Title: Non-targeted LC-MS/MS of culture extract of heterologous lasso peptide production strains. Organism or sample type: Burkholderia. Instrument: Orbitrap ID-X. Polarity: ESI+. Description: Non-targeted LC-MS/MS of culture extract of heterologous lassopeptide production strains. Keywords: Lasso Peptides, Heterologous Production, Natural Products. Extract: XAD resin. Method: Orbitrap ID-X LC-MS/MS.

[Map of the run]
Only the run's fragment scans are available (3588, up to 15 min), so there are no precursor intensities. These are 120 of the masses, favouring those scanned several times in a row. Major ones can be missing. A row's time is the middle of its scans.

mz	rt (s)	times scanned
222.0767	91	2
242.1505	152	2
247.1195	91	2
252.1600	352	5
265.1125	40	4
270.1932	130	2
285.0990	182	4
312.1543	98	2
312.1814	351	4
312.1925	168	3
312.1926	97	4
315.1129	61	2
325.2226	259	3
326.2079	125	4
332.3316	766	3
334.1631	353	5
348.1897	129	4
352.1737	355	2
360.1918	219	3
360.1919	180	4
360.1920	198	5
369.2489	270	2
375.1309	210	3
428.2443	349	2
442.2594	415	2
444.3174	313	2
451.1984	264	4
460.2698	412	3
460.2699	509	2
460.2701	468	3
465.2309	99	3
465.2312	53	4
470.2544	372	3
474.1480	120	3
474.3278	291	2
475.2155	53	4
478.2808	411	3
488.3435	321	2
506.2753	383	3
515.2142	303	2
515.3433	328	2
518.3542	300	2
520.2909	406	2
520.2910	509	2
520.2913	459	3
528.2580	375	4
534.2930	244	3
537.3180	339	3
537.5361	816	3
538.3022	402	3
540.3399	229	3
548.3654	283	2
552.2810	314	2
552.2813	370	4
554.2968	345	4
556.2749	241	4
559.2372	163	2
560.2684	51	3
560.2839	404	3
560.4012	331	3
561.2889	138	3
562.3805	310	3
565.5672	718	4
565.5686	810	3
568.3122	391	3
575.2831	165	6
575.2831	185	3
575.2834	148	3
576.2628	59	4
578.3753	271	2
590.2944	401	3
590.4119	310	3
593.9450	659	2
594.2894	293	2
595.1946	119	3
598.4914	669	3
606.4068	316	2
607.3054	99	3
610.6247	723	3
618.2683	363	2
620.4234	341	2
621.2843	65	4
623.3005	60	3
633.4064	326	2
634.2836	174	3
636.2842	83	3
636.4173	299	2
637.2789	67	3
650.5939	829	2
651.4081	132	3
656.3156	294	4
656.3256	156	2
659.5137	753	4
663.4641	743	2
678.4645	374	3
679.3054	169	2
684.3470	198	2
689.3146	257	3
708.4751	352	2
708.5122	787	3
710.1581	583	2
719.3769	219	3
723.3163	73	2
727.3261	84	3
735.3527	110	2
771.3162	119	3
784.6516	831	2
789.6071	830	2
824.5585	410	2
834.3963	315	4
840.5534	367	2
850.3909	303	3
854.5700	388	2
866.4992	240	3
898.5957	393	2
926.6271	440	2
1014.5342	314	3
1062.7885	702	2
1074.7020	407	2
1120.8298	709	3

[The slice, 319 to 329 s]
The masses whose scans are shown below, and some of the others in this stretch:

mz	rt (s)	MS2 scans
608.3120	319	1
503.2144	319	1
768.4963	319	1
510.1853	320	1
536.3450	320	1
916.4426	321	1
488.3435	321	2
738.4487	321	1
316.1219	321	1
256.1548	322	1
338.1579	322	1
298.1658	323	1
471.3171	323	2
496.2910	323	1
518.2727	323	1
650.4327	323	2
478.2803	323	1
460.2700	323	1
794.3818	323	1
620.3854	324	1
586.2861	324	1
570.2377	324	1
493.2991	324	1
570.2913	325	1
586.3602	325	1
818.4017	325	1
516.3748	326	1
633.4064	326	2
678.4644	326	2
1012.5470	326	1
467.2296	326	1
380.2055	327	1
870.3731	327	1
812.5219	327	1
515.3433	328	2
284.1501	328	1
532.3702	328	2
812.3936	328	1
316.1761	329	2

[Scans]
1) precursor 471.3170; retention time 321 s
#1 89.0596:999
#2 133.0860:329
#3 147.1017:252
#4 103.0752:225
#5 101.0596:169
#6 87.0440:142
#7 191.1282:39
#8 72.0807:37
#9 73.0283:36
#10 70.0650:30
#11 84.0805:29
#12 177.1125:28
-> Composition C22H47O10+; not identified further. Estimated probability 0.95. Class: Organooxygen compounds.
Assigned peaks:
- 87.0440 C4H7O2+
- 89.0596 C4H9O2+
- 101.0596 C5H9O2+
- 103.0752 C5H11O2+
- 147.1017 C7H15O3+

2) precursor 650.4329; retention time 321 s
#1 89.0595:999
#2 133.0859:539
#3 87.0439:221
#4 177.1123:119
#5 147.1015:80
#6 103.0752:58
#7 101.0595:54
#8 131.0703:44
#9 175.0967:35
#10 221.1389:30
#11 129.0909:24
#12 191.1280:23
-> Likely formula C29H60O14 ([M+NH4]+, ion C29H64NO14+). Estimated probability 0.92. Class: Organooxygen compounds.
Assigned peaks:
- 87.0439 C4H7O2+
- 89.0595 C4H9O2+
- 101.0595 C5H9O2+
- 103.0752 C5H11O2+
- 131.0703 C6H11O3+
- 147.1015 C7H15O3+
- 177.1123 C8H17O4+

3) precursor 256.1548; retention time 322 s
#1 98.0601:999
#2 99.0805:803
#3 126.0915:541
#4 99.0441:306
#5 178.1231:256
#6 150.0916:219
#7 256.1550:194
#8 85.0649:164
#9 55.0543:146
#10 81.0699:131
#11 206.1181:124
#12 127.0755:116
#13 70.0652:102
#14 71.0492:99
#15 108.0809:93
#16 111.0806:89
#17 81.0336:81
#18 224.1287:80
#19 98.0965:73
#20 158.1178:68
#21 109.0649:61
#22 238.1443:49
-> Composition C13H22NO4+; not identified further. Estimated probability 0.95.
Assigned peaks:
- 55.0543 C4H7+
- 70.0652 C4H8N+
- 71.0492 C4H7O+
- 81.0336 C5H5O+
- 81.0699 C6H9+
- 85.0649 C5H9O+
- 98.0601 C5H8NO+
- 98.0965 C6H12N+
- 99.0441 C5H7O2+
- 99.0805 C6H11O+
- 108.0809 C7H10N+
- 109.0649 C7H9O+
- 111.0806 C7H11O+
- 126.0915 C7H12NO+
- 127.0755 C7H11O2+
- 150.0916 C9H12NO+
- 158.1178 C8H16NO2+
- 178.1231 C11H16NO+
- 206.1181 C12H16NO2+
- 224.1287 C12H18NO3+
- 238.1443 C13H20NO3+
- 256.1550 C13H22NO4+ precursor

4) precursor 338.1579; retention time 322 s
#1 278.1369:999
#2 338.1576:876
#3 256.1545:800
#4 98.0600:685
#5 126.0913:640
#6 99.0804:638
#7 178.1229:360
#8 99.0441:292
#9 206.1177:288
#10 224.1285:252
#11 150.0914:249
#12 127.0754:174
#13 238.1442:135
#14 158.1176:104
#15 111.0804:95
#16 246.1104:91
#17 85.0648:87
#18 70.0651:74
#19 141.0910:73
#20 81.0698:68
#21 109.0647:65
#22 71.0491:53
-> Likely formula C15H25NO6 ([M+Na]+, ion C15H25NNaO6+). Another ion of the same compound would help confirm this. Estimated probability 0.72.
Assigned peaks:
- 70.0651 C4H8N+
- 71.0491 C4H7O+
- 81.0698 C6H9+
- 85.0648 C5H9O+
- 98.0600 C5H8NO+
- 99.0441 C5H7O2+
- 99.0804 C6H11O+
- 109.0647 C7H9O+
- 111.0804 C7H11O+
- 126.0913 C7H12NO+
- 127.0754 C7H11O2+
- 141.0910 C8H13O2+
- 150.0914 C9H12NO+
- 158.1176 C8H16NO2+
- 178.1229 C11H16NO+
- 206.1177 C12H16NO2+
- 224.1285 C12H18NO3+
- 238.1442 C13H20NO3+
- 246.1104 C12H17NNaO3+
- 256.1545 C13H22NO4+
- 278.1369 C13H21NNaO4+
- 338.1576 C15H25NNaO6+ precursor

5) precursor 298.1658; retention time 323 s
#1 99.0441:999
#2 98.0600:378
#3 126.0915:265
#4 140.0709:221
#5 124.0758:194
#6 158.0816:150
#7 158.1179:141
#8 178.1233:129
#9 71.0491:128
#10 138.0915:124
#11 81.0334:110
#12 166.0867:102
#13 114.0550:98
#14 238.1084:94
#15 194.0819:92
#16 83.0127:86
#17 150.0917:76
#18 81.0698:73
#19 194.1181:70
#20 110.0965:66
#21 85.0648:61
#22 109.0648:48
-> Ion formula probably C15H24NO5+. Estimated probability 0.88.
Chance of each structure for C15H23NO5 [M+H]+:
- C=CCC1OCC(NC(=O)C=CC(C)OC(C)=O)C(C)O1, p=0.29
- something else, p=0.71
Assigned peaks:
- 71.0491 C4H7O+
- 81.0334 C5H5O+
- 81.0698 C6H9+
- 83.0127 C4H3O2+
- 85.0648 C5H9O+
- 98.0600 C5H8NO+
- 99.0441 C5H7O2+
- 109.0648 C7H9O+
- 110.0965 C7H12N+
- 114.0550 C5H8NO2+
- 124.0758 C7H10NO+
- 126.0915 C7H12NO+
- 138.0915 C8H12NO+
- 140.0709 C7H10NO2+
- 150.0917 C9H12NO+
- 158.0816 C7H12NO3+
- 158.1179 C8H16NO2+
- 166.0867 C9H12NO2+
- 178.1233 C11H16NO+
- 194.0819 C10H12NO3+
- 194.1181 C11H16NO2+
- 238.1084 C12H16NO4+

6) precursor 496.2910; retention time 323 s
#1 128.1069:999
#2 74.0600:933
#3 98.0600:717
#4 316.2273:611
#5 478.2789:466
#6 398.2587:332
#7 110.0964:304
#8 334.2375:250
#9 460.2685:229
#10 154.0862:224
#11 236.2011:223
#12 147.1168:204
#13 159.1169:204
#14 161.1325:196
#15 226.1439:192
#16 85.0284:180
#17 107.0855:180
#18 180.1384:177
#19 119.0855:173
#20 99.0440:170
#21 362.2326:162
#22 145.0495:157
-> Composition C26H42NO8+; not identified further. Estimated probability 0.99.
Assigned peaks:
- 74.0600 C3H8NO+
- 85.0284 C4H5O2+
- 98.0600 C5H8NO+
- 99.0440 C5H7O2+
- 107.0855 C8H11+
- 110.0964 C7H12N+
- 119.0855 C9H11+
- 128.1069 C7H14NO+
- 145.0495 C6H9O4+
- 147.1168 C11H15+
- 154.0862 C8H12NO2+
- 159.1169 C12H15+
- 161.1325 C12H17+
- 180.1384 C11H18NO+
- 226.1439 C12H20NO3+
- 236.2011 C15H26NO+
- 316.2273 C20H30NO2+
- 334.2375 C20H32NO3+
- 362.2326 C21H32NO4+
- 460.2685 C26H38NO6+
- 478.2789 C26H40NO7+

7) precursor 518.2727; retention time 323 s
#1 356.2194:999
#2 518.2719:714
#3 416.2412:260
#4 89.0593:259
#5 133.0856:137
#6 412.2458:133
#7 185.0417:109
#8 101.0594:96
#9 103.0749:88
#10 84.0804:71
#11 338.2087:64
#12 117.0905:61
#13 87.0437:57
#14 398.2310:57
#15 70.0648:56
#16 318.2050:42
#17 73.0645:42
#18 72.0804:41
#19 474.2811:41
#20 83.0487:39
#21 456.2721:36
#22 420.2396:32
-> Ion formula probably C26H41NNaO8+. Another ion of the same compound would help confirm this. Estimated probability 0.71.
Assigned peaks:
- 70.0648 C4H8N+
- 72.0804 C4H10N+
- 73.0645 C4H9O+
- 84.0804 C5H10N+
- 87.0437 C4H7O2+
- 89.0593 C4H9O2+
- 101.0594 C5H9O2+
- 103.0749 C5H11O2+
- 117.0905 C6H13O2+
- 185.0417 C6H10NaO5+
- 318.2050 C17H29NNaO3+
- 338.2087 C20H29NNaO2+
- 356.2194 C20H31NNaO3+
- 398.2310 C22H33NNaO4+
- 412.2458 C23H35NNaO4+
- 416.2412 C22H35NNaO5+
- 518.2719 C26H41NNaO8+ precursor

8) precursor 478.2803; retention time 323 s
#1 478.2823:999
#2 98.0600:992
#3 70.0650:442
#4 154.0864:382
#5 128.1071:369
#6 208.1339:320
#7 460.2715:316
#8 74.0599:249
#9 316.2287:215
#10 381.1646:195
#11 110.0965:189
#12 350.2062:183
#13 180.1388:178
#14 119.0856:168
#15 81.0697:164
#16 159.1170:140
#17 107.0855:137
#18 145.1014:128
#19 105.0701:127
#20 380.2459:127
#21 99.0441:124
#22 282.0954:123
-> Likely formula C26H39NO7 ([M+H]+, ion C26H40NO7+). Estimated probability 0.78.
Chance of each structure:
- CC(=O)OC(C)C=CC(=O)NC1CC(C)C(CC=C(C)C=CC2OCCC3(CO3)C2O)OC1C as [M+H]+, p=0.43
- CC(=CCC1OC(C)C(NC(=O)C=CC(C)O)CC1C)CCC1OC(CC(=O)O)CC2(CO2)C1O as [M+H-H2O]+, p=0.04
- something else, p=0.53
Assigned peaks:
- 70.0650 C4H8N+
- 74.0599 C3H8NO+
- 81.0697 C6H9+
- 98.0600 C5H8NO+
- 99.0441 C5H7O2+
- 105.0701 C8H9+
- 107.0855 C8H11+
- 110.0965 C7H12N+
- 119.0856 C9H11+
- 128.1071 C7H14NO+
- 145.1014 C11H13+
- 154.0864 C8H12NO2+
- 159.1170 C12H15+
- 180.1388 C11H18NO+
- 208.1339 C12H18NO2+
- 478.2823 C26H40NO7+ precursor

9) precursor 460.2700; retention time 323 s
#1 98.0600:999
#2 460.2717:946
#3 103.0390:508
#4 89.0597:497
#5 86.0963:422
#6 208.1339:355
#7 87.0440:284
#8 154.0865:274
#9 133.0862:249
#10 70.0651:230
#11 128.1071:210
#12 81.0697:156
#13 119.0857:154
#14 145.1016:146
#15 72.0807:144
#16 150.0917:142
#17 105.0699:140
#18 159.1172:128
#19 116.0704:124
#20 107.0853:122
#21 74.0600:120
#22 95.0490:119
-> Elutes with scan 8, and together they fit one molecule, C26H39NO7, as [M+H]+ there and [M+H-H2O]+ here. So this ion is probably C26H38NO6+.
Assigned peaks:
- 70.0651 C4H8N+
- 72.0807 C4H10N+
- 74.0600 C3H8NO+
- 81.0697 C6H9+
- 86.0963 C5H12N+
- 87.0440 C4H7O2+
- 95.0490 C6H7O+
- 98.0600 C5H8NO+
- 103.0390 C4H7O3+
- 105.0699 C8H9+
- 107.0853 C8H11+
- 116.0704 C5H10NO2+
- 119.0857 C9H11+
- 128.1071 C7H14NO+
- 145.1016 C11H13+
- 150.0917 C9H12NO+
- 154.0865 C8H12NO2+
- 159.1172 C12H15+
- 208.1339 C12H18NO2+
- 460.2717 C26H38NO6+ precursor

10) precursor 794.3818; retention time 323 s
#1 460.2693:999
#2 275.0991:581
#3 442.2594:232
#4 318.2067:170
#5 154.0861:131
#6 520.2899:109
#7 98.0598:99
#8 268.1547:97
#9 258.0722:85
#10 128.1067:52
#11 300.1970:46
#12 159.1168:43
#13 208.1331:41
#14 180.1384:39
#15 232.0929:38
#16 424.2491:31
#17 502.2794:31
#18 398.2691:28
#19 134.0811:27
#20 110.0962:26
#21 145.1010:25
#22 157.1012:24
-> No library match. No confident formula. By mass alone: 154.0861 C8H12NO2+, 128.1067 C7H14NO+, 98.0598 C5H8NO+.

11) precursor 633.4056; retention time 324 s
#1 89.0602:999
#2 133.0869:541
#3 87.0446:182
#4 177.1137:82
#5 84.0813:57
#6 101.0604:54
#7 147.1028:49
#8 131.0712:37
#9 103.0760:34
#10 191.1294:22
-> Elutes with scan 2, and together they fit one molecule, C29H60O14, as [M+NH4]+ there and [M+H]+ here. That would make the ion C29H61O14+.
Assigned peaks:
- 87.0446 C4H7O2+
- 89.0602 C4H9O2+
- 101.0604 C5H9O2+

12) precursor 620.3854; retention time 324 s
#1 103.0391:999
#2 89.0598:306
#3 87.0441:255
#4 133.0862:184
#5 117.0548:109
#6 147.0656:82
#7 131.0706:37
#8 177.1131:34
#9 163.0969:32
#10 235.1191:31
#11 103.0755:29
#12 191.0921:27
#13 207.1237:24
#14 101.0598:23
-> Likely formula C27H54O14 ([M+NH4]+, ion C27H58NO14+). Estimated probability 0.99. Class: Carboxylic acids and derivatives.
Assigned peaks:
- 87.0441 C4H7O2+
- 89.0598 C4H9O2+
- 103.0391 C4H7O3+
- 117.0548 C5H9O3+
- 147.0656 C6H11O4+

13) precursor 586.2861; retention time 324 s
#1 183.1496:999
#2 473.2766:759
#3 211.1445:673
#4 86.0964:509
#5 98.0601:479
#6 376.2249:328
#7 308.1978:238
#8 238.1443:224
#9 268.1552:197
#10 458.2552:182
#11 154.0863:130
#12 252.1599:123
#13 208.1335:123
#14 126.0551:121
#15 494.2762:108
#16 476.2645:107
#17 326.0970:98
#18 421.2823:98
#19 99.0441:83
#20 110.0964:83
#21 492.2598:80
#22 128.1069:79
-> Ion formula probably C28H44NO12+. A better scan would help confirm this. Estimated probability 0.82.
Assigned peaks:
- 86.0964 C5H12N+
- 98.0601 C5H8NO+
- 99.0441 C5H7O2+
- 110.0964 C7H12N+
- 126.0551 C6H8NO2+
- 128.1069 C7H14NO+
- 154.0863 C8H12NO2+
- 208.1335 C12H18NO2+
- 238.1443 C13H20NO3+
- 252.1599 C14H22NO3+
- 268.1552 C14H22NO4+
- 308.1978 C18H28O4+•
- 376.2249 C22H32O5+•
- 458.2552 C26H36NO6+
- 473.2766 C27H39NO6+•
- 476.2645 C26H38NO7+
- 492.2598 C26H38NO8+
- 494.2762 C26H40NO8+

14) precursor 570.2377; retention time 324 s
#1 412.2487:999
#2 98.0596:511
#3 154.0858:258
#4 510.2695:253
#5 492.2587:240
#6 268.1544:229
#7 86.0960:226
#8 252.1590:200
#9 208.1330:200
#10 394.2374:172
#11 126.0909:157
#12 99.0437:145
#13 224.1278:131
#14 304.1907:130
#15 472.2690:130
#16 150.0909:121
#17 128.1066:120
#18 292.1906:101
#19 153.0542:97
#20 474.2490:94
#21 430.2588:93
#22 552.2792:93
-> Composition C27H40NO10S+; not identified further. Estimated probability 1.00.
Assigned peaks:
- 86.0960 C5H12N+
- 98.0596 C5H8NO+
- 99.0437 C5H7O2+
- 126.0909 C7H12NO+
- 128.1066 C7H14NO+
- 150.0909 C9H12NO+
- 153.0542 C8H9O3+
- 154.0858 C8H12NO2+
- 208.1330 C12H18NO2+
- 224.1278 C12H18NO3+
- 252.1590 C14H22NO3+
- 268.1544 C14H22NO4+
- 292.1906 C17H26NO3+
- 304.1907 C18H26NO3+
- 394.2374 C25H32NO3+
- 412.2487 C25H34NO4+
- 430.2588 C25H36NO5+
- 472.2690 C27H38NO6+
- 474.2490 C26H36NO7+
- 492.2587 C26H38NO8+
- 510.2695 C26H40NO9+

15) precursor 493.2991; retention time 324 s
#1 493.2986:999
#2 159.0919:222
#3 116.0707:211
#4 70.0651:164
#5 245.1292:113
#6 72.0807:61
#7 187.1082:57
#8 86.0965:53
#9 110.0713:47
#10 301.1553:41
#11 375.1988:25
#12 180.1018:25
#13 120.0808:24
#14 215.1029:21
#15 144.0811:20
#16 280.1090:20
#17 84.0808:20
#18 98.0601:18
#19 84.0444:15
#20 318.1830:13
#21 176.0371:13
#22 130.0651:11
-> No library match. Candidate ion formulas, none certain: C20H41N6O8+, score 0.26. By mass alone: 159.0919 C10H11N2+, 144.0811 C10H10N+, 130.0651 C9H8N+, 120.0808 C8H10N+, 116.0707 C5H10NO2+, 110.0713 C5H8N3+, 98.0601 C5H8NO+, 86.0965 C5H12N+, 84.0808 C5H10N+, 84.0444 C4H6NO+, 72.0807 C4H10N+, 70.0651 C4H8N+. Often a marker: 159.0919 (tryptophan immonium), 110.0713 (histidine immonium), 86.0965 (leucine or isoleucine immonium); isomers are possible.

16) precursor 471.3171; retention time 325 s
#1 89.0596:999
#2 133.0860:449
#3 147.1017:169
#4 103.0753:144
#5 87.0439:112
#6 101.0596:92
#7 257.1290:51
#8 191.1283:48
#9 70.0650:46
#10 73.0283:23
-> Composition C22H47O10+; not identified further. Estimated probability 0.95. Class: Organooxygen compounds.
Assigned peaks:
- 87.0439 C4H7O2+
- 89.0596 C4H9O2+
- 101.0596 C5H9O2+
- 103.0753 C5H11O2+
- 147.1017 C7H15O3+
- 191.1283 C9H19O4+

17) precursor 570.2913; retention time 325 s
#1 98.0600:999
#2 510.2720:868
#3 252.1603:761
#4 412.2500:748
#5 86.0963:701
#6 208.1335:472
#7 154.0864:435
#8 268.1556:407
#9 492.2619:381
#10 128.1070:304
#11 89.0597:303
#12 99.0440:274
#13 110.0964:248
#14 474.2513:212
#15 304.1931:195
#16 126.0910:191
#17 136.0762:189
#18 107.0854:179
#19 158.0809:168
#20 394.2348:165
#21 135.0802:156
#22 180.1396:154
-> Ion formula probably C28H44NO11+. Estimated probability 0.59.
Assigned peaks:
- 86.0963 C5H12N+
- 89.0597 C4H9O2+
- 98.0600 C5H8NO+
- 99.0440 C5H7O2+
- 107.0854 C8H11+
- 110.0964 C7H12N+
- 126.0910 C7H12NO+
- 128.1070 C7H14NO+
- 135.0802 C9H11O+
- 136.0762 C8H10NO+
- 154.0864 C8H12NO2+
- 158.0809 C7H12NO3+
- 208.1335 C12H18NO2+
- 252.1603 C14H22NO3+
- 394.2348 C22H34O6+•

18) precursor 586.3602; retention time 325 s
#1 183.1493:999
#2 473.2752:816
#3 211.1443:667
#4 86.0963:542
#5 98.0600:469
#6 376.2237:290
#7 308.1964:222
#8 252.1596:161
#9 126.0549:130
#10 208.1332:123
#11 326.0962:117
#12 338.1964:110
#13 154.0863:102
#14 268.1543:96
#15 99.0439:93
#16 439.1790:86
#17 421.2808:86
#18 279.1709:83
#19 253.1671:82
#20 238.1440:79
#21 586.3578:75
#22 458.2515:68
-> Likely formula C31H47N5O6 ([M+H]+, ion C31H48N5O6+). Estimated probability 0.94.
Chance of each structure for C31H47N5O6 [M+H]+:
- CCC(C)C(N)C(=O)N1CCCC1C(=O)N1CCCC1C(=O)NC(CC(C)C)C(=O)NC(Cc1ccccc1)C(=O)O (in silico), p=0.08
- CC(C)CC(N)C(=O)N1CCCC1C(=O)N1CCCC1C(=O)NC(CC(C)C)C(=O)NC(Cc1ccccc1)C(=O)O (in silico), p=0.05
- something else, p=0.87
Assigned peaks:
- 86.0963 C5H12N+
- 98.0600 C5H8NO+
- 99.0439 C5H7O2+
- 126.0549 C6H8NO2+
- 154.0863 C8H12NO2+
- 183.1493 C10H19N2O+
- 208.1332 C12H18NO2+
- 211.1443 C11H19N2O2+
- 238.1440 C13H20NO3+
- 252.1596 C14H22NO3+
- 268.1543 C14H22NO4+
- 279.1709 C15H23N2O3+
- 308.1964 C16H26N3O3+
- 338.1964 C18H28NO5+
- 376.2237 C20H30N3O4+
- 421.2808 C22H37N4O4+
- 473.2752 C25H37N4O5+
- 586.3578 C31H48N5O6+ precursor

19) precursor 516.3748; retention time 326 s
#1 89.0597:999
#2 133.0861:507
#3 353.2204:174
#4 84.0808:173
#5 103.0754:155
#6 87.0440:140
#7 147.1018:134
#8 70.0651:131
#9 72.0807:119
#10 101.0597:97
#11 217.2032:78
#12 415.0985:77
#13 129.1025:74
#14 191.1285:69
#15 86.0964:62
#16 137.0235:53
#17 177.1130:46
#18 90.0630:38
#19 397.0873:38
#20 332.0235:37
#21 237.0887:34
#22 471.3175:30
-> Likely formula C24H50O10 ([M+NH4]+, ion C24H54NO10+). Estimated probability 0.80.
Assigned peaks:
- 87.0440 C4H7O2+
- 89.0597 C4H9O2+
- 101.0597 C5H9O2+
- 103.0754 C5H11O2+
- 137.0235 C7H5O3+
- 147.1018 C7H15O3+
- 177.1130 C8H17O4+
- 191.1285 C9H19O4+

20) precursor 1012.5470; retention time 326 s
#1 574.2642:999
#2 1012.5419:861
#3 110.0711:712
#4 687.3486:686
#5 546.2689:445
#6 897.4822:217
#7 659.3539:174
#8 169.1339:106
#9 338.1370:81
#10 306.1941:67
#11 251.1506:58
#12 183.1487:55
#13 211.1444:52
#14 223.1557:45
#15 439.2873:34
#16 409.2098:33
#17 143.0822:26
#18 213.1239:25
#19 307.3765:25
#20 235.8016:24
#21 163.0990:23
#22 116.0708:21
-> Likely formula C48H73N11O13 ([M+H]+, ion C48H74N11O13+). Estimated probability 0.74.
Assigned peaks:
- 110.0711 C5H8N3+
- 169.1339 C9H17N2O+
- 183.1487 C10H19N2O+
- 211.1444 C11H19N2O2+
- 223.1557 C11H19N4O+
- 251.1506 C12H19N4O2+
- 897.4822 C43H65N10O11+
- 1012.5419 C48H74N11O13+ precursor

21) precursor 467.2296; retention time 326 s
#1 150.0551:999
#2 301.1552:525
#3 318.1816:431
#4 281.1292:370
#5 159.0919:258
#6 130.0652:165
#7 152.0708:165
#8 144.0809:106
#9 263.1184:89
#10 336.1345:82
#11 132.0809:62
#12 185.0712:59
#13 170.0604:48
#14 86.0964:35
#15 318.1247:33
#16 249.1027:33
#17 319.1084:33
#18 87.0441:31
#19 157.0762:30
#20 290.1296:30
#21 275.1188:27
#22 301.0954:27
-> Ion formula probably C25H31N4O5+. Estimated probability 0.62.
Assigned peaks:
- 130.0652 C9H8N+
- 132.0809 C9H10N+
- 144.0809 C10H10N+
- 150.0551 C8H8NO2+
- 152.0708 C8H10NO2+
- 159.0919 C10H11N2+
- 170.0604 C11H8NO+
- 185.0712 C11H9N2O+
- 263.1184 C17H15N2O+
- 281.1292 C17H17N2O2+
- 301.1552 C17H21N2O3+
- 318.1816 C17H24N3O3+
- 336.1345 C19H18N3O3+

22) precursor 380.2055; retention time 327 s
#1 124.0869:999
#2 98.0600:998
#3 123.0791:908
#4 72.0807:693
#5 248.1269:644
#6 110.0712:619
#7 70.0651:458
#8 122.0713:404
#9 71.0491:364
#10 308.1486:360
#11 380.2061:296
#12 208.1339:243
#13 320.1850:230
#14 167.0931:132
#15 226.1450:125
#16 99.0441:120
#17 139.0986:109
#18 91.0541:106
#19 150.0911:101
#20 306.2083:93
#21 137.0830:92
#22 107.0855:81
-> Likely formula C18H31NO6 ([M+Na]+, ion C18H31NNaO6+). Another ion of the same compound would help confirm this. Estimated probability 0.73.
Assigned peaks:
- 70.0651 C4H8N+
- 71.0491 C4H7O+
- 72.0807 C4H10N+
- 91.0541 C7H7+
- 98.0600 C5H8NO+
- 99.0441 C5H7O2+
- 107.0855 C8H11+
- 150.0911 C9H12NO+
- 208.1339 C12H18NO2+
- 320.1850 C18H26NO4+
- 380.2061 C18H31NNaO6+ precursor

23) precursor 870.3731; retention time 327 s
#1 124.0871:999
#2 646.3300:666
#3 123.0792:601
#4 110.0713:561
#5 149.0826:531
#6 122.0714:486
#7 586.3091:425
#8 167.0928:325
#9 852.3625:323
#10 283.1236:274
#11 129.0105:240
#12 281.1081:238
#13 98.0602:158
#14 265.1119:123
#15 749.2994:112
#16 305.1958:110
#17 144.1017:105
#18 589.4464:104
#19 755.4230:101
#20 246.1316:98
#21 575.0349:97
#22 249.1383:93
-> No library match. No confident formula. Precursor loses H2O to 852.3625. By mass alone: 167.0928 C7H11N4O+, 149.0826 C7H9N4+, 144.1017 C7H14NO2+, 124.0871 C6H10N3+, 122.0714 C6H8N3+, 110.0713 C5H8N3+, 98.0602 C5H8NO+. Often a marker: 110.0713 (histidine immonium); isomers are possible.

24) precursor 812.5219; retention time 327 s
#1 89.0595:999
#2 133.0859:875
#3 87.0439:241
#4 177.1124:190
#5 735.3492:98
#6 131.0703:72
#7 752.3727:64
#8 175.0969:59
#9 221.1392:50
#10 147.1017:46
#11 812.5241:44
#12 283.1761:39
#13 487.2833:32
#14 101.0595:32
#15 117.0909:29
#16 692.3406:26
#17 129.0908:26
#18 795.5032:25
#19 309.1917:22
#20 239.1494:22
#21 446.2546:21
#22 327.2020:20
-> Likely formula C36H74O18 ([M+NH4]+, ion C36H78NO18+). Estimated probability 0.82. Class: Organooxygen compounds. A better scan would help confirm this.
Chance of each structure for C36H74O18 [M+NH4]+:
- CCC(COCCOCCOCCOCCOCCO)(COCCOCCOCCOCCOCCO)COCCOCCOCCOCCOCCO, p=0.29
- CCC(COCCOCCOCCOCCO)(COCCOCCOCCOCCO)COCCOCCOCCOCCOCCOCCOCCO (in silico), p=0.04
- CCC(CO)(COCCOCCOCCOCCOCCOCCOCCO)COCCOCCOCCOCCOCCOCCOCCOCCO (in silico), p=0.03
- something else, p=0.64
Assigned peaks:
- 87.0439 C4H7O2+
- 89.0595 C4H9O2+
- 131.0703 C6H11O3+
- 147.1017 C7H15O3+
- 175.0969 C8H15O4+
- 177.1124 C8H17O4+
- 221.1392 C10H21O5+
- 812.5241 C36H78NO18+ precursor

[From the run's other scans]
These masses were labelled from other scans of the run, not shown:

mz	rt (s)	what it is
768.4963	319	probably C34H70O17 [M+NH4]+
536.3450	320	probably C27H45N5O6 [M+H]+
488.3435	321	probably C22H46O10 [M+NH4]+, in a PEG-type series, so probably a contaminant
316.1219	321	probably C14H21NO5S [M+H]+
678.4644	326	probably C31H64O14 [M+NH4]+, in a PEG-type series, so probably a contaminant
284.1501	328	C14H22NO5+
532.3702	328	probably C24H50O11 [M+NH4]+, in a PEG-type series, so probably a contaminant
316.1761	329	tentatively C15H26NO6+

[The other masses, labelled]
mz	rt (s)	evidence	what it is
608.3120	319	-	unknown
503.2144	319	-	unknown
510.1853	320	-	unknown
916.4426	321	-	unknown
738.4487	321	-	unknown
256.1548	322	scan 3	C13H22NO4+
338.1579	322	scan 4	probably C15H25NO6 [M+Na]+
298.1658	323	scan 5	tentatively C15H24NO5+
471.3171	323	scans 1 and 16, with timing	probably [M+H]+ of the molecule that gives 488.3435 (C22H46O10), in a PEG-type series, so probably a contaminant
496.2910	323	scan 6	C26H42NO8+
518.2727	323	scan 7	tentatively C26H41NNaO8+
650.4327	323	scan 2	probably C29H60O14 [M+NH4]+, in a PEG-type series, so probably a contaminant
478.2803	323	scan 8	probably C26H39NO7 [M+H]+
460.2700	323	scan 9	probably C26H37NO6 [M+H]+
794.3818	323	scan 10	unknown
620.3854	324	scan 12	probably C27H54O14 [M+NH4]+
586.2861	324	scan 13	tentatively C28H44NO12+
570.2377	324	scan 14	C27H40NO10S+
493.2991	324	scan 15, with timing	probably [M+Na]+ of the molecule that gives 488.3435 (C22H46O10), in a PEG-type series, so probably a contaminant
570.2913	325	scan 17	tentatively C28H44NO11+
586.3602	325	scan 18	probably C31H47N5O6 [M+H]+
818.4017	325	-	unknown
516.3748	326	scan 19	probably C24H50O10 [M+NH4]+
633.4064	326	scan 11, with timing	probably [M+H]+ of the molecule that gives 650.4327 (C29H60O14), in a PEG-type series, so probably a contaminant
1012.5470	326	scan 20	probably C48H73N11O13 [M+H]+
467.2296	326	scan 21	tentatively C25H31N4O5+
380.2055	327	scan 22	probably C18H31NO6 [M+Na]+
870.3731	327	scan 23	unknown
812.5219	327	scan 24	probably C36H74O18 [M+NH4]+
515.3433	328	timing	probably [M+H]+ of the molecule that gives 532.3702 (C24H50O11), in a PEG-type series, so probably a contaminant
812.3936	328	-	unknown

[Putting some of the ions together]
- At 321 s, 3 masses probably come from one molecule, C22H46O10, in a PEG-type series, so probably a contaminant: 488.3435 [M+NH4]+, 471.3171 [M+H]+ and 493.2991 [M+Na]+.
- At 323 s, 2 masses probably come from one molecule, C29H60O14, in a PEG-type series, so probably a contaminant: 650.4327 [M+NH4]+ and 633.4064 [M+H]+.
- At 328 s, 2 masses probably come from one molecule, C24H50O11, in a PEG-type series, so probably a contaminant: 532.3702 [M+NH4]+ and 515.3433 [M+H]+.